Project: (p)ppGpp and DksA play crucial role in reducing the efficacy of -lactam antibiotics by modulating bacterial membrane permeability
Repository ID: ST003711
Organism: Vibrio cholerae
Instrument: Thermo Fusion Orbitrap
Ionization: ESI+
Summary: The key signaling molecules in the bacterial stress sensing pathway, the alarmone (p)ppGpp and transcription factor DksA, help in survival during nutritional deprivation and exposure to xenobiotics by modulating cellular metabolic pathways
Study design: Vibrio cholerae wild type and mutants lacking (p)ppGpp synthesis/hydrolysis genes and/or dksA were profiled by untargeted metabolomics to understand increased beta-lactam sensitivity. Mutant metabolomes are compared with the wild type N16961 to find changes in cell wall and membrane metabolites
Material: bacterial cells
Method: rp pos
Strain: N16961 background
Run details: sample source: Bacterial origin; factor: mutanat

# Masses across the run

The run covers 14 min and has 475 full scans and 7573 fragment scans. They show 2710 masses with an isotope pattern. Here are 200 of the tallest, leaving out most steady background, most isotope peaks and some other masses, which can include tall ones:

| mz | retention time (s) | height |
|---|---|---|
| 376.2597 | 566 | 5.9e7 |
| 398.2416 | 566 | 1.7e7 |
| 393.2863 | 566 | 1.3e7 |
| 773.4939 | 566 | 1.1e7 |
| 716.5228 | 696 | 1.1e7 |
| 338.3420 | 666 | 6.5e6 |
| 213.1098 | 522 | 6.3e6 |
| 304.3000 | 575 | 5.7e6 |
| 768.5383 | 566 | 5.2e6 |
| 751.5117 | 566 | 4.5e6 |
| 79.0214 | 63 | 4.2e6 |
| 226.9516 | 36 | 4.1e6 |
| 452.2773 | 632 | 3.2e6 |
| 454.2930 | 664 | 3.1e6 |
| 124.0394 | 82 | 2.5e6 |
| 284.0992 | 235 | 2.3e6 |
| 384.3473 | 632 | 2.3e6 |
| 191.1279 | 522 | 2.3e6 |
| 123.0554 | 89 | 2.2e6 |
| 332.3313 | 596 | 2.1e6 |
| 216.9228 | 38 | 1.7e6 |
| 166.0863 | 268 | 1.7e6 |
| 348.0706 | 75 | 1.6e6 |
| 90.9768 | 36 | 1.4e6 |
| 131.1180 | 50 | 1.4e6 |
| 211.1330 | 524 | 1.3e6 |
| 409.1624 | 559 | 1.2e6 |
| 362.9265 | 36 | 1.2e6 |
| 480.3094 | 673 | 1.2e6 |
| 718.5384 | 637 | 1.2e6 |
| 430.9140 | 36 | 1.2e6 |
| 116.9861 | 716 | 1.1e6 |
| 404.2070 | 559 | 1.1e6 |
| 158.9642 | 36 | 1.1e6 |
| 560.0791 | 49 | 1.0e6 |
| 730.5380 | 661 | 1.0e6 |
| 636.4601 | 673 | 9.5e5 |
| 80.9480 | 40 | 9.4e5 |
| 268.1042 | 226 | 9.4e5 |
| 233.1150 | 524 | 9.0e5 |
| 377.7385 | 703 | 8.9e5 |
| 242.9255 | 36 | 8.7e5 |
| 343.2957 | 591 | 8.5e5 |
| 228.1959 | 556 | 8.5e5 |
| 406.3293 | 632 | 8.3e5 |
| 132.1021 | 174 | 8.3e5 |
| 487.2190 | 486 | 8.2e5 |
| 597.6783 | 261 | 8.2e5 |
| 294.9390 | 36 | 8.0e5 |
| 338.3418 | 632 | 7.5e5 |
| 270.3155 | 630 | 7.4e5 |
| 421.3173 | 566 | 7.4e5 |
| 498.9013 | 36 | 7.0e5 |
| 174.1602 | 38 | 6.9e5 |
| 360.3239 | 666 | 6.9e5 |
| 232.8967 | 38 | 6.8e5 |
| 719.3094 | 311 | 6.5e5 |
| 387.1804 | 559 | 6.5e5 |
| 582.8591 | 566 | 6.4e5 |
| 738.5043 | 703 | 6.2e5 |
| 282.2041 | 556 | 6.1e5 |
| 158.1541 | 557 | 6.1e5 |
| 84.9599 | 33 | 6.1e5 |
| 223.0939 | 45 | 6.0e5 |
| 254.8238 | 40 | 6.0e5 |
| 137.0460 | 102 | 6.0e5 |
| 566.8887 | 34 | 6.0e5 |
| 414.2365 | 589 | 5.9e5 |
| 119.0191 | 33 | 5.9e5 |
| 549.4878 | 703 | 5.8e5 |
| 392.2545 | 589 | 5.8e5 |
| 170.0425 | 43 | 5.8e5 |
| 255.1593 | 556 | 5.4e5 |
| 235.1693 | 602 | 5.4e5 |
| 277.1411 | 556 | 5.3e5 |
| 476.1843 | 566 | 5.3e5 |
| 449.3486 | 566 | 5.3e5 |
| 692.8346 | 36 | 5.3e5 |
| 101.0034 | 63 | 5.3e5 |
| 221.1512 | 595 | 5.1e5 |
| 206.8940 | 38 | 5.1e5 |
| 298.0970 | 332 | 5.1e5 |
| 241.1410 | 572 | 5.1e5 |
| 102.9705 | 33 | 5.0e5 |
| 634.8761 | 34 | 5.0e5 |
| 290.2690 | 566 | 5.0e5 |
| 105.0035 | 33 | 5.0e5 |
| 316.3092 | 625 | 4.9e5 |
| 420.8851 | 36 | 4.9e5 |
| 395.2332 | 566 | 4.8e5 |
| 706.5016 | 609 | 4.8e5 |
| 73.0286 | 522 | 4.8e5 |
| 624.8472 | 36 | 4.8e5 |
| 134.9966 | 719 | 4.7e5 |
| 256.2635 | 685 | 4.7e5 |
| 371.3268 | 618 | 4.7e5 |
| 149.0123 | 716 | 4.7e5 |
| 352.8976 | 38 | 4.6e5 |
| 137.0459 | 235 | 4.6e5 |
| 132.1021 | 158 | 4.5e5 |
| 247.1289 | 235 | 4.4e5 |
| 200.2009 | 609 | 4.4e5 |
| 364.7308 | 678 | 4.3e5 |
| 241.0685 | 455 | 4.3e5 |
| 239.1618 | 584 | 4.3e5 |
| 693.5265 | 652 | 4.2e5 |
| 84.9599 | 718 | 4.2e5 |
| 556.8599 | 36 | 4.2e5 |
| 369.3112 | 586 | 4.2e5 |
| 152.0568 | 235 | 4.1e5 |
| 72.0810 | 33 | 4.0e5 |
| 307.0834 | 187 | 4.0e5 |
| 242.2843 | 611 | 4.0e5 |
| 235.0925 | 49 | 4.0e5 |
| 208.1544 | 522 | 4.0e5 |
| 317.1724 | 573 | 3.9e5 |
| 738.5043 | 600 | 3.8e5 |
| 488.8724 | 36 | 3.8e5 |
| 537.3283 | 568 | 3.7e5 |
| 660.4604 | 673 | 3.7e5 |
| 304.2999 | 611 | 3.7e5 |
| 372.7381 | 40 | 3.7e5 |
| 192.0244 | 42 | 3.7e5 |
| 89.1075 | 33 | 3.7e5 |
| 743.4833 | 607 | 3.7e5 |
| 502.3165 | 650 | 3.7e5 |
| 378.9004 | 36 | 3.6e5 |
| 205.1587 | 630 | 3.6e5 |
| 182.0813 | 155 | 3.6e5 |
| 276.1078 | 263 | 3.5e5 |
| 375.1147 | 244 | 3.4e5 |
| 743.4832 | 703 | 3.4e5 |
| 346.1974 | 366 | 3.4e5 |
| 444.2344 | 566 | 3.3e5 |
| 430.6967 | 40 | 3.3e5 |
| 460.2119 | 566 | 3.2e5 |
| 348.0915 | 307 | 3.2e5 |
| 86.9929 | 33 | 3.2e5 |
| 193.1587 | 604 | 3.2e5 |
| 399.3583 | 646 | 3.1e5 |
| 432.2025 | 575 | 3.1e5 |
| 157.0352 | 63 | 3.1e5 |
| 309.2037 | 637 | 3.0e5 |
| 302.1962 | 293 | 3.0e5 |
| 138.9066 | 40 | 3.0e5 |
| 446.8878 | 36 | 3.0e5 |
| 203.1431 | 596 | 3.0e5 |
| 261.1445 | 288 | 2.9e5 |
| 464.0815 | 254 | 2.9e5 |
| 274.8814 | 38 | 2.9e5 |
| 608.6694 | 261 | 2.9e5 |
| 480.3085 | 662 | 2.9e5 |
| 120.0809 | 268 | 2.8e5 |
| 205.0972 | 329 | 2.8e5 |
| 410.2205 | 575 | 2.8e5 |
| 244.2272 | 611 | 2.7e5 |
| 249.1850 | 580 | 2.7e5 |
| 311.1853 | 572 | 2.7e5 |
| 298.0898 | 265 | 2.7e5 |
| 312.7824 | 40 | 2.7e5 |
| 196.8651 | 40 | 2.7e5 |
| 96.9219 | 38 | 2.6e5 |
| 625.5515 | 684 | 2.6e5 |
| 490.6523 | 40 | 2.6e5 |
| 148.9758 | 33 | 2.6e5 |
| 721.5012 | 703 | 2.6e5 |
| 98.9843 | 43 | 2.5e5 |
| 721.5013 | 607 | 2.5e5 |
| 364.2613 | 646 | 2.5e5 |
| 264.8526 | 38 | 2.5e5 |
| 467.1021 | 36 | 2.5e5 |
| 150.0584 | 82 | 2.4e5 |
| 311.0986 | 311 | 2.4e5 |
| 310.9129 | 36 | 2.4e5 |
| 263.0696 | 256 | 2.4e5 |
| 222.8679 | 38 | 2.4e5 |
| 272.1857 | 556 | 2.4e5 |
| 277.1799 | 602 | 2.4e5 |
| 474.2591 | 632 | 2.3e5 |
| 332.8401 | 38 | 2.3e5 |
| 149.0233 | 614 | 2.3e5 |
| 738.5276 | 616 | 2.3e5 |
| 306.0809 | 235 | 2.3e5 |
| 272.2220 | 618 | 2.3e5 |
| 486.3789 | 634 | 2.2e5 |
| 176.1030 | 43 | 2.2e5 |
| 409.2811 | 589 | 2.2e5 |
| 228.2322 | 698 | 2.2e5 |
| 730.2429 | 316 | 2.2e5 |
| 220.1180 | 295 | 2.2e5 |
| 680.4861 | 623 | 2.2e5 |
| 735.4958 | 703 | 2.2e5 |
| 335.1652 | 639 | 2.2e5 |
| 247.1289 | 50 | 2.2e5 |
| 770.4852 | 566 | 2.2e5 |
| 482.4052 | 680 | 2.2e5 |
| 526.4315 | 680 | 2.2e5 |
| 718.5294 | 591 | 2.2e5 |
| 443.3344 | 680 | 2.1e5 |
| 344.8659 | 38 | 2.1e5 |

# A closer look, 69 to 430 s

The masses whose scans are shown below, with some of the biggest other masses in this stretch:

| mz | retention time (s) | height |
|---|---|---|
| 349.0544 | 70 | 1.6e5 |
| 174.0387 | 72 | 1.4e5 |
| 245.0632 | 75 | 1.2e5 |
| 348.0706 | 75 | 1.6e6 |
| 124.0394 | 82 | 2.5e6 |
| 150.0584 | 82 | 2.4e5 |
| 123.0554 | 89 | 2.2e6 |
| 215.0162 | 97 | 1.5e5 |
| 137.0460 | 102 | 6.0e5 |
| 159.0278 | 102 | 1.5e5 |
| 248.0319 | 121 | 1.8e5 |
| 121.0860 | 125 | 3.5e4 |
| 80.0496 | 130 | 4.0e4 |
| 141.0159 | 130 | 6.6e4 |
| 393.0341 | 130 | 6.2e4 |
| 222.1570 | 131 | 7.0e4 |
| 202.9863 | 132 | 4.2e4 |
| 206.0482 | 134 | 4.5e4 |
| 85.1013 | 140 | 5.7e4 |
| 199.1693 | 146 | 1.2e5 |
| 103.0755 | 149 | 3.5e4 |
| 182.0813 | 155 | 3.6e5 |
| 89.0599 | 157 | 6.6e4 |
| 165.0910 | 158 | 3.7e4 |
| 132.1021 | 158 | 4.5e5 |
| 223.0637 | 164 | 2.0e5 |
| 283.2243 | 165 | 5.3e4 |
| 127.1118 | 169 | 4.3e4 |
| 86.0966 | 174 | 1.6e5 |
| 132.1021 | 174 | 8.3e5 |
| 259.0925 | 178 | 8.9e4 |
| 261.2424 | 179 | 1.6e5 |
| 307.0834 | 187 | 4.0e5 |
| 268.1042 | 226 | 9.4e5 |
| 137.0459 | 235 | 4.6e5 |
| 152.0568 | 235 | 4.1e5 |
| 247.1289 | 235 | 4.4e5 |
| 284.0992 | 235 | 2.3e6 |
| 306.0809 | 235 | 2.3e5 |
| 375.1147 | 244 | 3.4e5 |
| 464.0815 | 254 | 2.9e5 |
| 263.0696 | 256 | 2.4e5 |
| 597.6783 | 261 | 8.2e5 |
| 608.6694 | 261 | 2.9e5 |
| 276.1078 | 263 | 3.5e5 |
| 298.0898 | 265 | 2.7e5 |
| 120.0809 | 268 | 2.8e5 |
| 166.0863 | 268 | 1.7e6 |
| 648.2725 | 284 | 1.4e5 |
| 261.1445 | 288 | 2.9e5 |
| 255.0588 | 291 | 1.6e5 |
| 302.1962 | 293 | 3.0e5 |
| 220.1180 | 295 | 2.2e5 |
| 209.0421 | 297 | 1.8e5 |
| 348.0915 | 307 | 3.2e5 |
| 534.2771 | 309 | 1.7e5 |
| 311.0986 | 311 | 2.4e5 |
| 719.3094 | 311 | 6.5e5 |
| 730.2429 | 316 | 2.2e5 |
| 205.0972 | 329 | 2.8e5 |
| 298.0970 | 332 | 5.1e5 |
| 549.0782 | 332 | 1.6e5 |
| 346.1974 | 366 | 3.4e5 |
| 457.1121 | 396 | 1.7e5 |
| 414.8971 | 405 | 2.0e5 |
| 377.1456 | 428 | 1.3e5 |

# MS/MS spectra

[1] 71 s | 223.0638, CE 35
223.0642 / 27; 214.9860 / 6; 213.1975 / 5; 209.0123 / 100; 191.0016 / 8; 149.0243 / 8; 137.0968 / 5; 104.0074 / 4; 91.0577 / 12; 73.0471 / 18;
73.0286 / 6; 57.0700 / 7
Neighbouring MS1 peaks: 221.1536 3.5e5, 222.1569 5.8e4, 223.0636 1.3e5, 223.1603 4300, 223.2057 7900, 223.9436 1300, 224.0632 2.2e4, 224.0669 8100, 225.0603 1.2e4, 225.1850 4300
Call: Likely metal adduct ion.

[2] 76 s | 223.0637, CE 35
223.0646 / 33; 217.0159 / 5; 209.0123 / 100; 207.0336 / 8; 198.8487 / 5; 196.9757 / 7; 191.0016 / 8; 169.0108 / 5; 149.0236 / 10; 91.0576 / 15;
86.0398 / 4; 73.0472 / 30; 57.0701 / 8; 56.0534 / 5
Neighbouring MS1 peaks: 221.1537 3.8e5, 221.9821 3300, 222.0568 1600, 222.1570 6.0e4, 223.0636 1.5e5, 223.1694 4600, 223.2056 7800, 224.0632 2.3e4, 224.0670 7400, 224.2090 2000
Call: Likely metal adduct ion.

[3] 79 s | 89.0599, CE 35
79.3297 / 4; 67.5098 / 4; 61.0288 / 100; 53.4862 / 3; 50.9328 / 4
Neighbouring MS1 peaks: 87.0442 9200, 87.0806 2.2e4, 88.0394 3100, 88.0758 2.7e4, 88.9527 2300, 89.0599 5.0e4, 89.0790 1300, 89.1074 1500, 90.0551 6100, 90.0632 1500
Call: Ion formula C4H9O2+; adduct and structure open. A better scan would help confirm this.
Ranked candidates for C4H8O2 [M+H]+: Ethyl acetate, CCOC(C)=O 27%; not listed 73%
Annotated peaks: 61.0288: C2H5O2+

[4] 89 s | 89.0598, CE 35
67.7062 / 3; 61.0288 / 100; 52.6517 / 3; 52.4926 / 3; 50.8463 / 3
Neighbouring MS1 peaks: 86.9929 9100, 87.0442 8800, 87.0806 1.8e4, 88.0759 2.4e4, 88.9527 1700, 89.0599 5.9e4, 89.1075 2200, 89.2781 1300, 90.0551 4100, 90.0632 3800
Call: Ion formula C4H9O2+; adduct and structure open. A better scan would help confirm this.
Ranked candidates for C4H8O2 [M+H]+: Ethyl acetate, CCOC(C)=O 37%; Isopropyl formate, CC(C)OC=O 5%; not listed 58%
Annotated peaks: 61.0288: C2H5O2+

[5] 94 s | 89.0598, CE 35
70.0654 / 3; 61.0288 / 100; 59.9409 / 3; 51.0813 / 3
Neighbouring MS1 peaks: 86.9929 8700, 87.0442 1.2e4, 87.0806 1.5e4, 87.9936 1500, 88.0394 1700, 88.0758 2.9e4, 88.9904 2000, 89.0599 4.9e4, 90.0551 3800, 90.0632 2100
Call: Ion C4H9O2+, likely [M+H]+ of C4H8O2; structure open.
Ranked candidates for C4H8O2 [M+H]+: Ethyl acetate, CCOC(C)=O 33%; Isopropyl formate, CC(C)OC=O 9%; 1,3-Dioxane, C1COCOC1 3%; not listed 55%
Annotated peaks: 61.0288: C2H5O2+

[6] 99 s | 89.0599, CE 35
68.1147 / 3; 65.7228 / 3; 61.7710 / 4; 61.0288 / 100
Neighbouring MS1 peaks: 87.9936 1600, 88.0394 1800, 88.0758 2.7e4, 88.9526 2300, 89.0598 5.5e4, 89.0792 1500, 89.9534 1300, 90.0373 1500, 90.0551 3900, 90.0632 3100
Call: Ion formula C4H9O2+; adduct and structure open. A better scan would help confirm this.
Ranked candidates for C4H8O2 [M+H]+: Ethyl acetate, CCOC(C)=O 27%; not listed 73%
Annotated peaks: 61.0288: C2H5O2+

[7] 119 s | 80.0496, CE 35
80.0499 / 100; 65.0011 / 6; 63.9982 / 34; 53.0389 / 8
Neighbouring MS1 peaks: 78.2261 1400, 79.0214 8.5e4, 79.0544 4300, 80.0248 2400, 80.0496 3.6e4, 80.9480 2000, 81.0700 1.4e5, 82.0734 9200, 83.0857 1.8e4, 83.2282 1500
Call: Ion formula C5H6N+; adduct and structure open. A better scan would help confirm this.

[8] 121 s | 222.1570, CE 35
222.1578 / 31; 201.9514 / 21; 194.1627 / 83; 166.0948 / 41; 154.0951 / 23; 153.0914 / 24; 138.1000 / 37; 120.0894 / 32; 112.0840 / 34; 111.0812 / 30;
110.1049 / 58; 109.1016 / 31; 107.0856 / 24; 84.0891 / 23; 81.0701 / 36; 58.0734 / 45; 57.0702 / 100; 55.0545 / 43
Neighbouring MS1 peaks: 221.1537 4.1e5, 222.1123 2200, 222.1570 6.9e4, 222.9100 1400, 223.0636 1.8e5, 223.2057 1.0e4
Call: Ion formula C14H21O2+; adduct and structure open. The selected precursor is its M+1 isotope peak.

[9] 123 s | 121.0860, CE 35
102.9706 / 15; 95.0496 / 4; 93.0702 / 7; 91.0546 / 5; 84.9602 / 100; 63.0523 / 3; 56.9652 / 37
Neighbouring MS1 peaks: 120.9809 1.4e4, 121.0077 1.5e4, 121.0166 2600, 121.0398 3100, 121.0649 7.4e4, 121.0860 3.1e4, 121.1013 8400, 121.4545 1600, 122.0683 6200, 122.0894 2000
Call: Ion formula probably C5H13O3+. Another ion of the same compound would help confirm this. Some main peaks are unassigned, so the spectrum may be mixed. The spectrum may be mixed.

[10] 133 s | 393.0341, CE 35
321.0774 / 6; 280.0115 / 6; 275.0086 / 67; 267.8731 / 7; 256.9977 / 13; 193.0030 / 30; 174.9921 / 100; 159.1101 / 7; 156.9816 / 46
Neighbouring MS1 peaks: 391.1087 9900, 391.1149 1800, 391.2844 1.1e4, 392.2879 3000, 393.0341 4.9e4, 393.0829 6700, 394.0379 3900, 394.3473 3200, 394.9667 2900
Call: Formula candidates: C10H19O12P2+, score 0.41. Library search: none.

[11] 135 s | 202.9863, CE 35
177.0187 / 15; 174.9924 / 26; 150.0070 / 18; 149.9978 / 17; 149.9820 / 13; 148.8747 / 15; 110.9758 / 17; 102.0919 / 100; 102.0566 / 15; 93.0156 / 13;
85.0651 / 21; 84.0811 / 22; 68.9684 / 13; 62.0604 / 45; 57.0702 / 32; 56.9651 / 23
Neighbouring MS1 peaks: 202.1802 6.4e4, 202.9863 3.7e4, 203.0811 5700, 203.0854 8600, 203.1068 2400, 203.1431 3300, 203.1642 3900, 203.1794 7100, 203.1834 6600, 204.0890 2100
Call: No formula scored well. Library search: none. The spectrum may be mixed.

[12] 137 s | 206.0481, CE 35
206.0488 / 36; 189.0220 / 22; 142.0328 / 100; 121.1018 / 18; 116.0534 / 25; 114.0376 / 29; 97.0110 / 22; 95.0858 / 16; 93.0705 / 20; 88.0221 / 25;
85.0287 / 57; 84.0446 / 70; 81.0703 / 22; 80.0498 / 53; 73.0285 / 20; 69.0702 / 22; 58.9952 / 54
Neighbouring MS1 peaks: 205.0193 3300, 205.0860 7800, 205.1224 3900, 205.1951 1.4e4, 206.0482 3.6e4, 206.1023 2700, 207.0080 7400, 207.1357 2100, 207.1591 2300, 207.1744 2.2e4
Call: Ion formula C7H12NO4S+; adduct and structure open. Class: Carboxylic acids and derivatives.
Ranked candidates for C7H11NO4S [M+H]+: 4-[[(1R)-1-carboxy-2-sulfanylethyl]amino]but-2-enoic acid, O=C(O)C=CCNC(CS)C(=O)O 30%; O=C(O)CCC1NC(C(=O)O)CS1 (in silico) 10%; not listed 60%
Annotated peaks: 58.9952: C2H3S+; 69.0702: C5H9+; 73.0285: C3H5O2+; 80.0498: C5H6N+; 81.0703: C6H9+; 84.0446: C4H6NO+; 85.0287: C4H5O2+; 88.0221: C3H6NS+; 93.0705: C7H9+; 95.0858: C7H11+; 97.0110: C5H5S+; 114.0376: C5H8NS+; 116.0534: C5H10NS+; 142.0328: C6H8NOS+; 189.0220: C7H9O4S+; 206.0488: C7H12NO4S+ precursor

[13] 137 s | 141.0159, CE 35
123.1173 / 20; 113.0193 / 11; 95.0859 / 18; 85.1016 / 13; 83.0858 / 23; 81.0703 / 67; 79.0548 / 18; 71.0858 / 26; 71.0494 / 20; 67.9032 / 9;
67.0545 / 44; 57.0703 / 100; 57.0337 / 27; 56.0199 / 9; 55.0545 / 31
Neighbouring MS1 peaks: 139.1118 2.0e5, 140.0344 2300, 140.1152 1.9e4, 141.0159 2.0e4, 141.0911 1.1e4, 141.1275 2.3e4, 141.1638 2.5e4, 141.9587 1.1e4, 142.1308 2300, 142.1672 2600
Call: Low-mass fragments fit 57.0337 C3H5O+. No formula scored well. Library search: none. The spectrum may be mixed.

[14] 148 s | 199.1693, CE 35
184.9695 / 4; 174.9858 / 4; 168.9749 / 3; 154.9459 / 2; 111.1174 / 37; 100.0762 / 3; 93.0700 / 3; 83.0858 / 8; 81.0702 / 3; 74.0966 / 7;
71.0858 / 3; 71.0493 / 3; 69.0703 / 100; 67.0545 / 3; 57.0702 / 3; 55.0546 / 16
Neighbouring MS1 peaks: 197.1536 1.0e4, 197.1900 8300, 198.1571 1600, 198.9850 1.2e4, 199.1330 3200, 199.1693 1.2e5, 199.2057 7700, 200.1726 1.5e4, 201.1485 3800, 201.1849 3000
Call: Ion formula C12H23O2+; adduct and structure open.
Annotated peaks: 55.0546: C4H7+; 69.0703: C5H9+; 83.0858: C6H11+; 111.1174: C8H15+

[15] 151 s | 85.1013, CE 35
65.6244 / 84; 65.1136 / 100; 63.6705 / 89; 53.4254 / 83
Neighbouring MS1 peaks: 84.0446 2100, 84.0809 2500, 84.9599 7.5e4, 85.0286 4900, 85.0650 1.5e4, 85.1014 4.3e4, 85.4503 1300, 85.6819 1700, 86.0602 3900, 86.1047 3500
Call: Ion formula probably C6H13+. A better scan would help confirm this. Some main peaks are unassigned, so the spectrum may be mixed. The spectrum may be mixed.

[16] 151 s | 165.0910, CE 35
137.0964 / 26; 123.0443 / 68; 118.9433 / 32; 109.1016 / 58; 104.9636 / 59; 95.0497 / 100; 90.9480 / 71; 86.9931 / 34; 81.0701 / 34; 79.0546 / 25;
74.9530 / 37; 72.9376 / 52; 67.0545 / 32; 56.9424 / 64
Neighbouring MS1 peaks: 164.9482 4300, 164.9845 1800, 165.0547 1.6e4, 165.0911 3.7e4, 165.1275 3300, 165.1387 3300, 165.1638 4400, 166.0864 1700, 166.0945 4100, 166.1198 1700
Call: Ion formula C10H13O2+; adduct and structure open. Some main peaks are unassigned, so the spectrum may be mixed.

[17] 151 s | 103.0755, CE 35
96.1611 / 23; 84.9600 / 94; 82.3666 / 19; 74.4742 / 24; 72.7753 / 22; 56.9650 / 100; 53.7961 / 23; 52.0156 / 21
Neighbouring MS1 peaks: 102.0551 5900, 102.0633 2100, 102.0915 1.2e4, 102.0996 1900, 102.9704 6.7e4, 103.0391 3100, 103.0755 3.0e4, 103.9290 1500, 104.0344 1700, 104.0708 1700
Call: Ion C5H11O2+, likely [M+H]+ of C5H10O2; structure open. Some main peaks are unassigned, so the spectrum may be mixed. The spectrum may be mixed.

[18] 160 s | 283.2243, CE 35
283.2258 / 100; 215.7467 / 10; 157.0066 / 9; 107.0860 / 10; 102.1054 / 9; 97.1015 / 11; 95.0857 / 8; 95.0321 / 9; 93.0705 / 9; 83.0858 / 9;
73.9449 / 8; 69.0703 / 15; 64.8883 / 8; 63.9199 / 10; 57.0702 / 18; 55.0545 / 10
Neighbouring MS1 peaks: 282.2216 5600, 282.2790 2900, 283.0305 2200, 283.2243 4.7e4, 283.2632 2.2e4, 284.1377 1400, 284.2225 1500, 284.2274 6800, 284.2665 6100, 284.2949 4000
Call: Ion C15H32NaO3+, likely [M+Na]+ of C15H32O3; structure open. Another ion of the same compound would help confirm this.
Annotated peaks: 55.0545: C4H7+; 57.0702: C4H9+; 69.0703: C5H9+; 83.0858: C6H11+; 93.0705: C7H9+; 95.0857: C7H11+; 97.1015: C7H13+; 107.0860: C8H11+; 283.2258: C15H32NaO3+ precursor

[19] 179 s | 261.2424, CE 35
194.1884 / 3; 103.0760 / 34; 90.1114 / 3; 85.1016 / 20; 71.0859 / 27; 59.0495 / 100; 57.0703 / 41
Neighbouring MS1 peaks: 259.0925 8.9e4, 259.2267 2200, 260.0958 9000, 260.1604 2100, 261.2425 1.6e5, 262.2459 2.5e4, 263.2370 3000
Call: Ion C15H33O3+, likely [M+H]+ of C15H32O3; structure open. Class: Organooxygen compounds.
Ranked candidates for C15H32O3 [M+H]+: 1-[2-(2-methoxyethoxy)ethoxy]decane, CCCCCCCCCCOCCOCCOC 45%; not listed 55%
Annotated peaks: 57.0703: C4H9+; 59.0495: C3H7O+; 71.0859: C5H11+; 85.1016: C6H13+; 103.0760: C5H11O2+

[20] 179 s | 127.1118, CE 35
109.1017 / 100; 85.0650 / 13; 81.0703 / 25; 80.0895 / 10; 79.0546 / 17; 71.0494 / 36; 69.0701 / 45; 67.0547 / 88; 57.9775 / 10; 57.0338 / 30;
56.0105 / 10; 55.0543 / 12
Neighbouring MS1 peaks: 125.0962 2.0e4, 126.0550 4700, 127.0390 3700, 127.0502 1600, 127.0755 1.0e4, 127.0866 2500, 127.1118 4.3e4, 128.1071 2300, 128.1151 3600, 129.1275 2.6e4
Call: Ion C8H15O+, likely [M+H]+ of C8H14O; structure open.
Annotated peaks: 55.0543: C4H7+; 57.0338: C3H5O+; 67.0547: C5H7+; 69.0701: C5H9+; 71.0494: C4H7O+; 79.0546: C6H7+; 81.0703: C6H9+; 85.0650: C5H9O+; 109.1017: C8H13+

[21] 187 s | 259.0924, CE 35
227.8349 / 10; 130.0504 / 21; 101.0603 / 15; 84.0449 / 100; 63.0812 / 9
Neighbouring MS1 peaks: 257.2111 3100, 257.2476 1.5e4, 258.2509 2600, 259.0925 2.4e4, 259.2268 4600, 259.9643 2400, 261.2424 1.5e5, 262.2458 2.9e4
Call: Ion formula C10H15N2O6+; adduct and structure open.
Ranked candidates for C10H16N2O7 [M+H-H2O]+: .gamma.-Glutamyl-L-glutamic Acid, NC(CCC(=O)NC(CCC(=O)O)C(=O)O)C(=O)O 11%; not listed 89%
Annotated peaks: 84.0449: C4H6NO+; 101.0603: C5H9O2+; 130.0504: C5H8NO3+

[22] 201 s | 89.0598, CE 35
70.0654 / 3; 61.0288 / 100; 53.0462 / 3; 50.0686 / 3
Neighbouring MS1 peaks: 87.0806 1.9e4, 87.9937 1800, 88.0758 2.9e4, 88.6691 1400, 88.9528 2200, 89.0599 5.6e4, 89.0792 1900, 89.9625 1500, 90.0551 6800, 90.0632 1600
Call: Ion formula C4H9O2+; adduct and structure open.
Annotated peaks: 61.0288: C2H5O2+

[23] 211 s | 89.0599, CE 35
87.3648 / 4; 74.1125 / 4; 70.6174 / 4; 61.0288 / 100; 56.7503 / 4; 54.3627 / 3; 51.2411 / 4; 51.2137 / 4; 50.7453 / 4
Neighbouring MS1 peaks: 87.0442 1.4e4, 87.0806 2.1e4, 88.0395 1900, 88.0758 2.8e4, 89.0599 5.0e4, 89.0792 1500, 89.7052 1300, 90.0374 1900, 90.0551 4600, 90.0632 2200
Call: Ion formula C4H9O2+; adduct and structure open. A better scan would help confirm this.
Ranked candidates for C4H8O2 [M+H]+: Ethyl acetate, CCOC(C)=O 27%; not listed 73%
Annotated peaks: 61.0288: C2H5O2+

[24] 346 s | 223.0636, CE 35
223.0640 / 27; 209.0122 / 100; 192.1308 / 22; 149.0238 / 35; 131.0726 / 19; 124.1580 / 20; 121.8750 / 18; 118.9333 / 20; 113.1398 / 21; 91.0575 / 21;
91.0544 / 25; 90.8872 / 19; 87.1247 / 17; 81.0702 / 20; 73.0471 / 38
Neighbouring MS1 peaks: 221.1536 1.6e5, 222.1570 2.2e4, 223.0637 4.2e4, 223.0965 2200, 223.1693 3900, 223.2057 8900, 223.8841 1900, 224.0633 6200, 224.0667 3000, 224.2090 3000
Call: Low-mass fragments fit 91.0544 C7H7+, 81.0702 C6H9+. Often a marker: 91.0544 (benzyl or tropylium); isomers are possible. No formula scored well. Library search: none.

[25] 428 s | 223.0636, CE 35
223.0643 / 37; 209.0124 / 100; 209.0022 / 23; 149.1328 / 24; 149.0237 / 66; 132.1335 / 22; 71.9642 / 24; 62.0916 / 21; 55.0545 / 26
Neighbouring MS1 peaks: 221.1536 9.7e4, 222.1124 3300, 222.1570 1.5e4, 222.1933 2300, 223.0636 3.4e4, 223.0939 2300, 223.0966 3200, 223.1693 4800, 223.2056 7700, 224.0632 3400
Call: Low-mass fragments fit 55.0545 C4H7+. No formula scored well. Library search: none.

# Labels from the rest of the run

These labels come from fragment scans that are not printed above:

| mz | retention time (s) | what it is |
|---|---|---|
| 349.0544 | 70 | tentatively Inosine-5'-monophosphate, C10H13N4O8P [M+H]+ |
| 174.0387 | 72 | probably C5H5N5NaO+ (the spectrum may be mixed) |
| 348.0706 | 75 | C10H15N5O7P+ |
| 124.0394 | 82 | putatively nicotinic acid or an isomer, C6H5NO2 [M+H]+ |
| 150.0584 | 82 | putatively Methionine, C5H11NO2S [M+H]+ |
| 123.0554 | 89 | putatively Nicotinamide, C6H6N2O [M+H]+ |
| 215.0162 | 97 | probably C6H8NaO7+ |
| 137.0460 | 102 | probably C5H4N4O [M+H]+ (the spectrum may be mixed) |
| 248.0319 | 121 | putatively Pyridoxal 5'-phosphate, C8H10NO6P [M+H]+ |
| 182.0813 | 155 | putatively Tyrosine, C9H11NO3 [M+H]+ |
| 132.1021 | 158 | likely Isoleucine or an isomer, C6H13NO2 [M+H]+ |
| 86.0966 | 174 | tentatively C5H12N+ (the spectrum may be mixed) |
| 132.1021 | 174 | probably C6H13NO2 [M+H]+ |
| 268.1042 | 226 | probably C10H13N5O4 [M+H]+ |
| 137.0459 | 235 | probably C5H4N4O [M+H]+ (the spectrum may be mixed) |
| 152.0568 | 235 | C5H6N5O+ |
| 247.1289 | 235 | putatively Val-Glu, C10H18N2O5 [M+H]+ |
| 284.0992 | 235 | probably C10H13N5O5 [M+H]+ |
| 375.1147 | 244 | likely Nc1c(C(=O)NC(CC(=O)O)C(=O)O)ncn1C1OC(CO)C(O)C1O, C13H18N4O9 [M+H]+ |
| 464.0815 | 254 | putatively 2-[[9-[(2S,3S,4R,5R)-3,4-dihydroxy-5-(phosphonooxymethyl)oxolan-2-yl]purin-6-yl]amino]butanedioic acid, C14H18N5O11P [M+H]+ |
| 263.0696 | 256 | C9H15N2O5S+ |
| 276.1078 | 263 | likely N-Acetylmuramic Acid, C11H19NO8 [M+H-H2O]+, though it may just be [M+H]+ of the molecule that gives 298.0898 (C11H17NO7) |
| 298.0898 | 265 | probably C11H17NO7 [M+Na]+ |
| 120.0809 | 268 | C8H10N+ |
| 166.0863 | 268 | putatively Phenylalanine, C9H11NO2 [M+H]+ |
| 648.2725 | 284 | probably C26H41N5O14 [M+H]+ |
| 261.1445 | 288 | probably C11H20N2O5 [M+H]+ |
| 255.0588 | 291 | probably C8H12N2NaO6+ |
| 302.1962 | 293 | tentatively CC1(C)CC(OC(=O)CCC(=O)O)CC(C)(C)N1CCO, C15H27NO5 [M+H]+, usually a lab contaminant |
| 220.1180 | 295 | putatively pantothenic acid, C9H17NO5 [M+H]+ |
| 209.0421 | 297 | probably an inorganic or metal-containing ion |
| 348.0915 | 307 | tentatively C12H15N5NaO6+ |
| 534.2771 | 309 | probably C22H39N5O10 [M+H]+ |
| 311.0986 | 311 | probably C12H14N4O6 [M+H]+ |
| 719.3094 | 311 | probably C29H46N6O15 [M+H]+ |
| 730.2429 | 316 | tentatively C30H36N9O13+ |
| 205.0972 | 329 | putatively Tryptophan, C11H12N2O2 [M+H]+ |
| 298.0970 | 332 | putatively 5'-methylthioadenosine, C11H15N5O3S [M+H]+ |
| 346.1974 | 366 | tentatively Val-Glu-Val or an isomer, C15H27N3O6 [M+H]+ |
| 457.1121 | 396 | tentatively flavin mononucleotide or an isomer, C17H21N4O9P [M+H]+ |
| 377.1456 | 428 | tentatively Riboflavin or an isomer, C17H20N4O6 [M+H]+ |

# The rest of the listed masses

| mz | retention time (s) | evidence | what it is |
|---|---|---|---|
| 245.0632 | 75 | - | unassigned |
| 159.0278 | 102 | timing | probably [M+Na]+ of the molecule that gives 137.0460 (C5H4N4O) |
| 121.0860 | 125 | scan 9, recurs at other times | tentatively C5H13O3+ (the spectrum may be mixed) (perhaps background, or a peak's tail) |
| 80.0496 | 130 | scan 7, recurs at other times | probably C5H6N+ (perhaps background, or a peak's tail) |
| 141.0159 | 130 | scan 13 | unassigned |
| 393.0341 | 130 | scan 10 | unassigned |
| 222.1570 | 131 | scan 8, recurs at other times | perhaps an isotope peak of C14H21O2+ (perhaps background, or a peak's tail) |
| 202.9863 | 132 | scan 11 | unassigned |
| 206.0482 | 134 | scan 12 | C7H12NO4S+ |
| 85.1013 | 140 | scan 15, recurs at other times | tentatively C6H13+ (the spectrum may be mixed) (perhaps background, or a peak's tail) |
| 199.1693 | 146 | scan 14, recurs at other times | C12H23O2+ (perhaps background, or a peak's tail) |
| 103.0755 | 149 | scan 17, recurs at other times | probably C5H10O2 [M+H]+ (the spectrum may be mixed) (perhaps background, or a peak's tail) |
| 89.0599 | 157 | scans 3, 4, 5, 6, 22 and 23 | probably C4H8O2 [M+H]+ |
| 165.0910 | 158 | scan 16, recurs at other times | probably C10H13O2+ (the spectrum may be mixed) (perhaps background, or a peak's tail) |
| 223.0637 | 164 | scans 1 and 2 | probably a metal adduct ion |
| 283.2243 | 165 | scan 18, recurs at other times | probably C15H32O3 [M+Na]+ (perhaps background, or a peak's tail) |
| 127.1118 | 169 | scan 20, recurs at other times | probably C8H14O [M+H]+ (perhaps background, or a peak's tail) |
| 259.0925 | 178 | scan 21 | C10H15N2O6+ |
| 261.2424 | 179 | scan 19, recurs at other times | probably C15H32O3 [M+H]+ (perhaps background, or a peak's tail) |
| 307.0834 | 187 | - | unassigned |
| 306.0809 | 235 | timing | probably [M+Na]+ of the molecule that gives 284.0992 (C10H13N5O5) |
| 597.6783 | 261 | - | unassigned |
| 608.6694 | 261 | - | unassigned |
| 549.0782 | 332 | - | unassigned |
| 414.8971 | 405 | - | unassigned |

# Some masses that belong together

- At 102 s, 2 masses probably come from one molecule, C5H4N4O: 137.0460 [M+H]+ and 159.0278 [M+Na]+.
- At 235 s, 2 masses probably come from one molecule, C10H13N5O5: 284.0992 [M+H]+ and 306.0809 [M+Na]+.